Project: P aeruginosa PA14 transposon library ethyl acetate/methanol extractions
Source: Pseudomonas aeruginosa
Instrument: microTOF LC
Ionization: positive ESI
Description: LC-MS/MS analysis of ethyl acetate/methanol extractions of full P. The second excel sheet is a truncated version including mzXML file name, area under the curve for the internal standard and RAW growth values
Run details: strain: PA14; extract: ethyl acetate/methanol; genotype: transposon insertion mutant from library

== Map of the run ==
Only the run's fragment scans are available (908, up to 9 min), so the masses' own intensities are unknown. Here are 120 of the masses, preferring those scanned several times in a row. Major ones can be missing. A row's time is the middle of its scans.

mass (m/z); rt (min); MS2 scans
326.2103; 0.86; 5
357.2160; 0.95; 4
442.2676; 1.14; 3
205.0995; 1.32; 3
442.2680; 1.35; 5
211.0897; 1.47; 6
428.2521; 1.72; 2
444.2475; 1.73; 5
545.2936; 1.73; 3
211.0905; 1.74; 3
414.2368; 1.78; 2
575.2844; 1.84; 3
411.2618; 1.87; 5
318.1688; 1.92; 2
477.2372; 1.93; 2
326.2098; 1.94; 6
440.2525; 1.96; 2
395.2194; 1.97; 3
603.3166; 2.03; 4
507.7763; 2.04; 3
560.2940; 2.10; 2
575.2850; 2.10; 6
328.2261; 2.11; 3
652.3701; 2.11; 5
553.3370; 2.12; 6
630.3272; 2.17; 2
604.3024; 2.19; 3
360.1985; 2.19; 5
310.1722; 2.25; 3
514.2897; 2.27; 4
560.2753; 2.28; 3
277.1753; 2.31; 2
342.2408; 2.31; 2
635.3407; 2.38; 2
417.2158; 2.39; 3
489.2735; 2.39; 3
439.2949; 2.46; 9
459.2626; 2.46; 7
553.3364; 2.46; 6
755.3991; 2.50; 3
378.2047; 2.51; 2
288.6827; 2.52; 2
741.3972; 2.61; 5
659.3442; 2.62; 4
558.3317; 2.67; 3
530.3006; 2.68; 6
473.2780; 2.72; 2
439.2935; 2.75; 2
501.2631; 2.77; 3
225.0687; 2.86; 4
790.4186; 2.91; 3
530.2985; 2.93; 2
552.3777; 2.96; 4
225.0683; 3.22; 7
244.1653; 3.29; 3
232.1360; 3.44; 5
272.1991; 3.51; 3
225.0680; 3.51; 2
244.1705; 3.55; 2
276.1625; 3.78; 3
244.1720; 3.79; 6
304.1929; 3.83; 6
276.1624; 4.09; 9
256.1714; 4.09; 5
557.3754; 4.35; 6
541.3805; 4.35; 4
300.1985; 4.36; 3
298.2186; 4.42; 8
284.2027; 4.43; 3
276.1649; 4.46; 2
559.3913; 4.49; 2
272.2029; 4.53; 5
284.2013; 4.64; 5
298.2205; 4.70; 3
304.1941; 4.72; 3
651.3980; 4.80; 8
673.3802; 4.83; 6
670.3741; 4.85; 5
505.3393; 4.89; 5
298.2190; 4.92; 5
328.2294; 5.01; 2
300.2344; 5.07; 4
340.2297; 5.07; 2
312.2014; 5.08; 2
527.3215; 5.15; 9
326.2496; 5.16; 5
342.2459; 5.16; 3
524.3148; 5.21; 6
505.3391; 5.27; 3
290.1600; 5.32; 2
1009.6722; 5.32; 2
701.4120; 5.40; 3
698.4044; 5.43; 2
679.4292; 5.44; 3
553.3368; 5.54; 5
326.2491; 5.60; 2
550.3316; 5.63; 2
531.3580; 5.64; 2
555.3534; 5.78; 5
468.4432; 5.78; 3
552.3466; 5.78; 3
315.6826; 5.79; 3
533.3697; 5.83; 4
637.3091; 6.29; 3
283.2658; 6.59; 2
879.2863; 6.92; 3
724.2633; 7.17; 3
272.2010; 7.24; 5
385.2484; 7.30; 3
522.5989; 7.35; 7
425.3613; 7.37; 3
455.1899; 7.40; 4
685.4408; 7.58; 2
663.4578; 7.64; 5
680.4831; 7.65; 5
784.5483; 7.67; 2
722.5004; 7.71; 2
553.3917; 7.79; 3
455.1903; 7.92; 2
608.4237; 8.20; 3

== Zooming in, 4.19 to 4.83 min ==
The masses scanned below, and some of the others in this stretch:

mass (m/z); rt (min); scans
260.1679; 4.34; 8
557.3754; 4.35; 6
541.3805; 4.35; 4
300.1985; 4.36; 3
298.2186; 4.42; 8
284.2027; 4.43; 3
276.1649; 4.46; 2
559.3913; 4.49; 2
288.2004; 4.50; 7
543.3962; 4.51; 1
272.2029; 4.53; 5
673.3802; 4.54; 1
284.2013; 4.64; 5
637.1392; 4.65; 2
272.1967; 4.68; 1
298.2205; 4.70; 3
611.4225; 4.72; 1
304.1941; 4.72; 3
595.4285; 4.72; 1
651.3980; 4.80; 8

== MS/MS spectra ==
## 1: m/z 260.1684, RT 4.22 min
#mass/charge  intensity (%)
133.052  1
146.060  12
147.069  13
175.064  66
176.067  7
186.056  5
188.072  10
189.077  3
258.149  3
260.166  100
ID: C16H22NO2+; most likely C16H21NO2 as [M+H]+. No structure assigned. (p = 0.78).
Fragment ions: 260.166: C16H22NO2+ precursor | 188.072: C11H10NO2+ (loss of C5H12) | 146.060: C9H8NO+
Possible structures for C16H21NO2 [M+H]+ (probability): 2-heptyl-3-hydroxy-4(1H)-Quinolone, CCCCCCCc1nc2ccccc2c(O)c1O 0.25 | something else 0.75

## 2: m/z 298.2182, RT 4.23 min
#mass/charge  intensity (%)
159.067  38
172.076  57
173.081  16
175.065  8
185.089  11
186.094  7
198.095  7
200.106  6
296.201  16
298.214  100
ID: Best ion formula, uncertain: C20H28NO+. This scan alone may not settle the call. (p = 0.79).
Fragment ions: 298.214: C20H28NO+ precursor | 200.106: C13H14NO+ (loss of C7H14) | 172.076: C11H10NO+

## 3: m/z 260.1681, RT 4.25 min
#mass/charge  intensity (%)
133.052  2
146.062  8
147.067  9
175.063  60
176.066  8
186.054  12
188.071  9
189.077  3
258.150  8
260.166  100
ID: C16H22NO2+; most likely C16H21NO2 as [M+H]+. No structure assigned. (p = 0.77).
Fragment ions: 260.166: C16H22NO2+ precursor | 188.071: C11H10NO2+ (loss of C5H12) | 146.062: C9H8NO+
Possible structures for C16H21NO2 [M+H]+ (probability): 2-heptyl-3-hydroxy-4(1H)-Quinolone, CCCCCCCc1nc2ccccc2c(O)c1O 0.25 | something else 0.75

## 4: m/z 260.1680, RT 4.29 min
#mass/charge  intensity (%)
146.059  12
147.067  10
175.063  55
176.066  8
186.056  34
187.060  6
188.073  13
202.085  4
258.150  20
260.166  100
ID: C16H22NO2+; most likely C16H21NO2 as [M+H]+. No structure assigned. (p = 0.77).
Fragment ions: 260.166: C16H22NO2+ precursor | 202.085: C12H12NO2+ (loss of C4H10) | 188.073: C11H10NO2+ (loss of C5H12) | 146.059: C9H8NO+
Possible structures for C16H21NO2 [M+H]+ (probability): 2-heptyl-3-hydroxy-4(1H)-Quinolone, CCCCCCCc1nc2ccccc2c(O)c1O 0.38 | something else 0.62

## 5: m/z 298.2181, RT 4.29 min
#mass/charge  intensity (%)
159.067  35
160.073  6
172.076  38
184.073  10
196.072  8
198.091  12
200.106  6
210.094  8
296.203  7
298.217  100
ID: C20H28NO+; most likely C20H27NO as [M+H]+. No structure assigned. This scan alone may not settle the call. (p = 0.70).
Fragment ions: 298.217: C20H28NO+ precursor | 200.106: C13H14NO+ (loss of C7H14) | 198.091: C13H12NO+ | 172.076: C11H10NO+

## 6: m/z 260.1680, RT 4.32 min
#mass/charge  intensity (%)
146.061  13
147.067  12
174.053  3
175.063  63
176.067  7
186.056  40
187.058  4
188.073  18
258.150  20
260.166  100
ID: C16H22NO2+; most likely C16H21NO2 as [M+H]+. No structure assigned. (p = 0.77).
Fragment ions: 260.166: C16H22NO2+ precursor | 174.053: C10H8NO2+ (loss of C6H14) | 146.061: C9H8NO+
Possible structures for C16H21NO2 [M+H]+ (probability): 2-heptyl-3-hydroxy-4(1H)-Quinolone, CCCCCCCc1nc2ccccc2c(O)c1O 0.38 | something else 0.62

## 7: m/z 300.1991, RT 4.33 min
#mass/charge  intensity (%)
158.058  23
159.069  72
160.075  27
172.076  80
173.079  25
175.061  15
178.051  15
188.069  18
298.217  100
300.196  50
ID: Reads as calcium adduct ion (CaC18H30N+). (p = 0.54)

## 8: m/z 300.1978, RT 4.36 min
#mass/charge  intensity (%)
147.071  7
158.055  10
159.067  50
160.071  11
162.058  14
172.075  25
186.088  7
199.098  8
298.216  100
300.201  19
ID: C19H26NO2+; most likely C19H25NO2 as [M+H]+. No structure assigned. Some main peaks are unassigned, so the spectrum may be mixed.

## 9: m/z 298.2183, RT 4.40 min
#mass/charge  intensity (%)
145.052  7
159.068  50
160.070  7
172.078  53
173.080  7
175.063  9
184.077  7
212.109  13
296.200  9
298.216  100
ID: Ion formula C20H28NO+; adduct and structure open.

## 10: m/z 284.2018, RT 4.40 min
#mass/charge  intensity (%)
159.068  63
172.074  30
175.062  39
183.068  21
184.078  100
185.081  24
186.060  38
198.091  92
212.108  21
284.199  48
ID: C19H26NO+; most likely C19H25NO as [M+H]+. No structure assigned. (p = 0.76).
Fragment ions: 284.199: C19H26NO+ precursor | 212.108: C14H14NO+ (loss of C5H12) | 198.091: C13H12NO+ (loss of C6H14) | 184.078: C12H10NO+ | 172.074: C11H10NO+

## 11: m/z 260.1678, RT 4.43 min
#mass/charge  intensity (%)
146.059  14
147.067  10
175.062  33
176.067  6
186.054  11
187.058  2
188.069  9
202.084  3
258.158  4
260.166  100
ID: [M+H]+ of C16H21NO2; best candidate, uncertain: 2-heptyl-3-hydroxy-4(1H)-Quinolone, CCCCCCCc1nc2ccccc2c(O)c1O. (p = 0.53).
Fragment ions: 260.166: C16H22NO2+ precursor | 202.084: C12H12NO2+ (loss of C4H10) | 188.069: C11H10NO2+ (loss of C5H12) | 146.059: C9H8NO+
Possible structures for C16H21NO2 [M+H]+ (probability): 2-heptyl-3-hydroxy-4(1H)-Quinolone, CCCCCCCc1nc2ccccc2c(O)c1O 0.53 | something else 0.47

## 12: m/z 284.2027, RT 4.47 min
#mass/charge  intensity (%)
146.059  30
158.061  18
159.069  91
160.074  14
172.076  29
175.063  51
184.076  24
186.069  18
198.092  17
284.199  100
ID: Best ion formula, uncertain: C19H26NO+. (p = 0.51).
Fragment ions: 284.199: C19H26NO+ precursor | 198.092: C13H12NO+ (loss of C6H14) | 184.076: C12H10NO+ | 172.076: C11H10NO+ | 158.061: C10H8NO+ | 146.059: C9H8NO+

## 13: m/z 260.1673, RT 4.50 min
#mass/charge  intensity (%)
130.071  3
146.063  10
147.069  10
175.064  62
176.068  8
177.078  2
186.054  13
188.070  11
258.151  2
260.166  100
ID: C16H22NO2+; most likely C16H21NO2 as [M+H]+. No structure assigned. (p = 0.78).
Fragment ions: 260.166: C16H22NO2+ precursor | 188.070: C11H10NO2+ (loss of C5H12)
Possible structures for C16H21NO2 [M+H]+ (probability): 2-heptyl-3-hydroxy-4(1H)-Quinolone, CCCCCCCc1nc2ccccc2c(O)c1O 0.38 | something else 0.62

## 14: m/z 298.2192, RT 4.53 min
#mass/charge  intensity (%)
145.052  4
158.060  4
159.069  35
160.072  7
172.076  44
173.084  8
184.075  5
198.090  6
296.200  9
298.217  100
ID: Tentatively CCCCCCCCC=CCc1cc(=O)c2ccccc2[nH]1 or a related isomer (C20H27NO, [M+H]+). (p = 0.51).
Fragment ions: 298.217: C20H28NO+ precursor | 198.090: C13H12NO+ | 184.075: C12H10NO+ | 172.076: C11H10NO+ | 158.060: C10H8NO+

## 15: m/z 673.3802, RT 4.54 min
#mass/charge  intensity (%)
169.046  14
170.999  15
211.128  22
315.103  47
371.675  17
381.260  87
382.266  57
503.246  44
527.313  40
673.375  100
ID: Best ion formula, uncertain: C32H58NaO13+. This scan alone may not settle the call. (p = 0.76).
Fragment ions: 673.375: C32H58NaO13+ precursor | 527.313: C26H48NaO9+ | 211.128: C10H20NaO3+ | 169.046: C6H10NaO4+
Possible structures for C32H58O13 [M+Na]+ (probability): Rha-Rha-C10-C10, CCCCCCCC(CC(=O)O)OC(=O)CC(CCCCCCC)OC1OC(C)C(O)C(O)C1OC1OC(C)C(O)C(O)C1O 0.28 | CCCCCCCC(CC(=O)O)OC(=O)CC(CCCCCCC)OC1OC(C)C(O)C(OC2OC(C)C(O)C(O)C2O)C1O 0.07 | CCCCCCCC(CC(=O)O)OC(=O)CC(CCCCCCC)OC1(OC2OC(C)C(O)C(O)C2O)COC(C)C(O)C1O 0.06 | something else 0.59

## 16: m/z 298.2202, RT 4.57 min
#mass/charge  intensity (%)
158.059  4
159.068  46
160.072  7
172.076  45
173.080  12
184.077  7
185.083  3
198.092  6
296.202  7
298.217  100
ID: Best ion formula, uncertain: C20H28NO+. This scan alone may not settle the call. (p = 0.75).
Fragment ions: 298.217: C20H28NO+ precursor | 198.092: C13H12NO+ | 184.077: C12H10NO+ | 172.076: C11H10NO+ | 158.059: C10H8NO+

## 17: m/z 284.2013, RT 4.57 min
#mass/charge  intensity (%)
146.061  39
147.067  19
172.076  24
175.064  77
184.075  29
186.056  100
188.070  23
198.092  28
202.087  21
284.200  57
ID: Reads as calcium adduct ion (CaC13H30N3O+). (p = 0.91)

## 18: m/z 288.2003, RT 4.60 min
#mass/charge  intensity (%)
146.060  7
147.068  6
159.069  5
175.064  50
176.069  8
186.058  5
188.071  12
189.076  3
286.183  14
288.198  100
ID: Reads as magnesium adduct ion (MgC14H29N2ONa+). (p = 0.58)

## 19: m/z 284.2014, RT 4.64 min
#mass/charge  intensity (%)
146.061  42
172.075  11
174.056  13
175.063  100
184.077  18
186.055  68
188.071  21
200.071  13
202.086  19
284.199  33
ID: Reads as calcium adduct ion (CaC13H30N3O+). (p = 0.91)

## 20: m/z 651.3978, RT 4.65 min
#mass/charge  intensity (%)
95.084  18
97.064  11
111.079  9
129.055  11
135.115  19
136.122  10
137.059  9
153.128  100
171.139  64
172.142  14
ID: C32H59O13+; most likely C32H58O13 as [M+H]+. No structure assigned. (p = 0.81).
Fragment ions: 171.139: C10H19O2+ | 153.128: C10H17O+ | 137.059: C8H9O2+ | 135.115: C10H15+ | 129.055: C6H9O3+ | 111.079: C7H11O+ | 97.064: C6H9O+

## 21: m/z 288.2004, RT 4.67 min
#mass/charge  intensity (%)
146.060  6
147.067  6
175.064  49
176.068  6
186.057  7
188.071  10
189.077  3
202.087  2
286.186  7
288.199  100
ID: Reads as magnesium adduct ion (MgC14H29N2ONa+). (p = 0.58)

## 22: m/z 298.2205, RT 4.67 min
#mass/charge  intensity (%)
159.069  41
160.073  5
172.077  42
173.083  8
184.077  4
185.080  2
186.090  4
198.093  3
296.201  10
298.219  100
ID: Tentatively CCCCCCCCC=CCc1cc(=O)c2ccccc2[nH]1 or a related isomer (C20H27NO, [M+H]+). (p = 0.52).
Fragment ions: 298.219: C20H28NO+ precursor | 198.093: C13H12NO+ | 186.090: C12H12NO+ | 184.077: C12H10NO+ | 172.077: C11H10NO+

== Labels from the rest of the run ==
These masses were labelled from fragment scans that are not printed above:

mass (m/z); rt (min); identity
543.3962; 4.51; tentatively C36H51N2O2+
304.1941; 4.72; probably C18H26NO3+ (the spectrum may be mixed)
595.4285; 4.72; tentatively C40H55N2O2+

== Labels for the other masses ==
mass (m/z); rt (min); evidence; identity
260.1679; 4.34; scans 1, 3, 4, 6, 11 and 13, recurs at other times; tentatively 2-heptyl-3-hydroxy-4(1H)-Quinolone, C16H21NO2 [M+H]+ (perhaps background, or a peak's tail)
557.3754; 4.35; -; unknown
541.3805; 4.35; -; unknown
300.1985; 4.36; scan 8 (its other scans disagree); probably C19H25NO2 [M+H]+ (the spectrum may be mixed)
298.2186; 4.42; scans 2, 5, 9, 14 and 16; tentatively CCCCCCCCC=CCc1cc(=O)c2ccccc2[nH]1 or an isomer, C20H27NO [M+H]+
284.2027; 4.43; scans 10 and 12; probably C19H25NO [M+H]+
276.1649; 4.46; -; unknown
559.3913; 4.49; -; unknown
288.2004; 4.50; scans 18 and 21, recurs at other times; probably a magnesium adduct ion (perhaps background, or a peak's tail)
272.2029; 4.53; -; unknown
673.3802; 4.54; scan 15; tentatively C32H58NaO13+
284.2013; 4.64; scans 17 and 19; probably a calcium adduct ion
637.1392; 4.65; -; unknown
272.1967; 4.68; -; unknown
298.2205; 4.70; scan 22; tentatively CCCCCCCCC=CCc1cc(=O)c2ccccc2[nH]1 or an isomer, C20H27NO [M+H]+
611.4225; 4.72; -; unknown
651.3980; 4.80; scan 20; probably C32H58O13 [M+H]+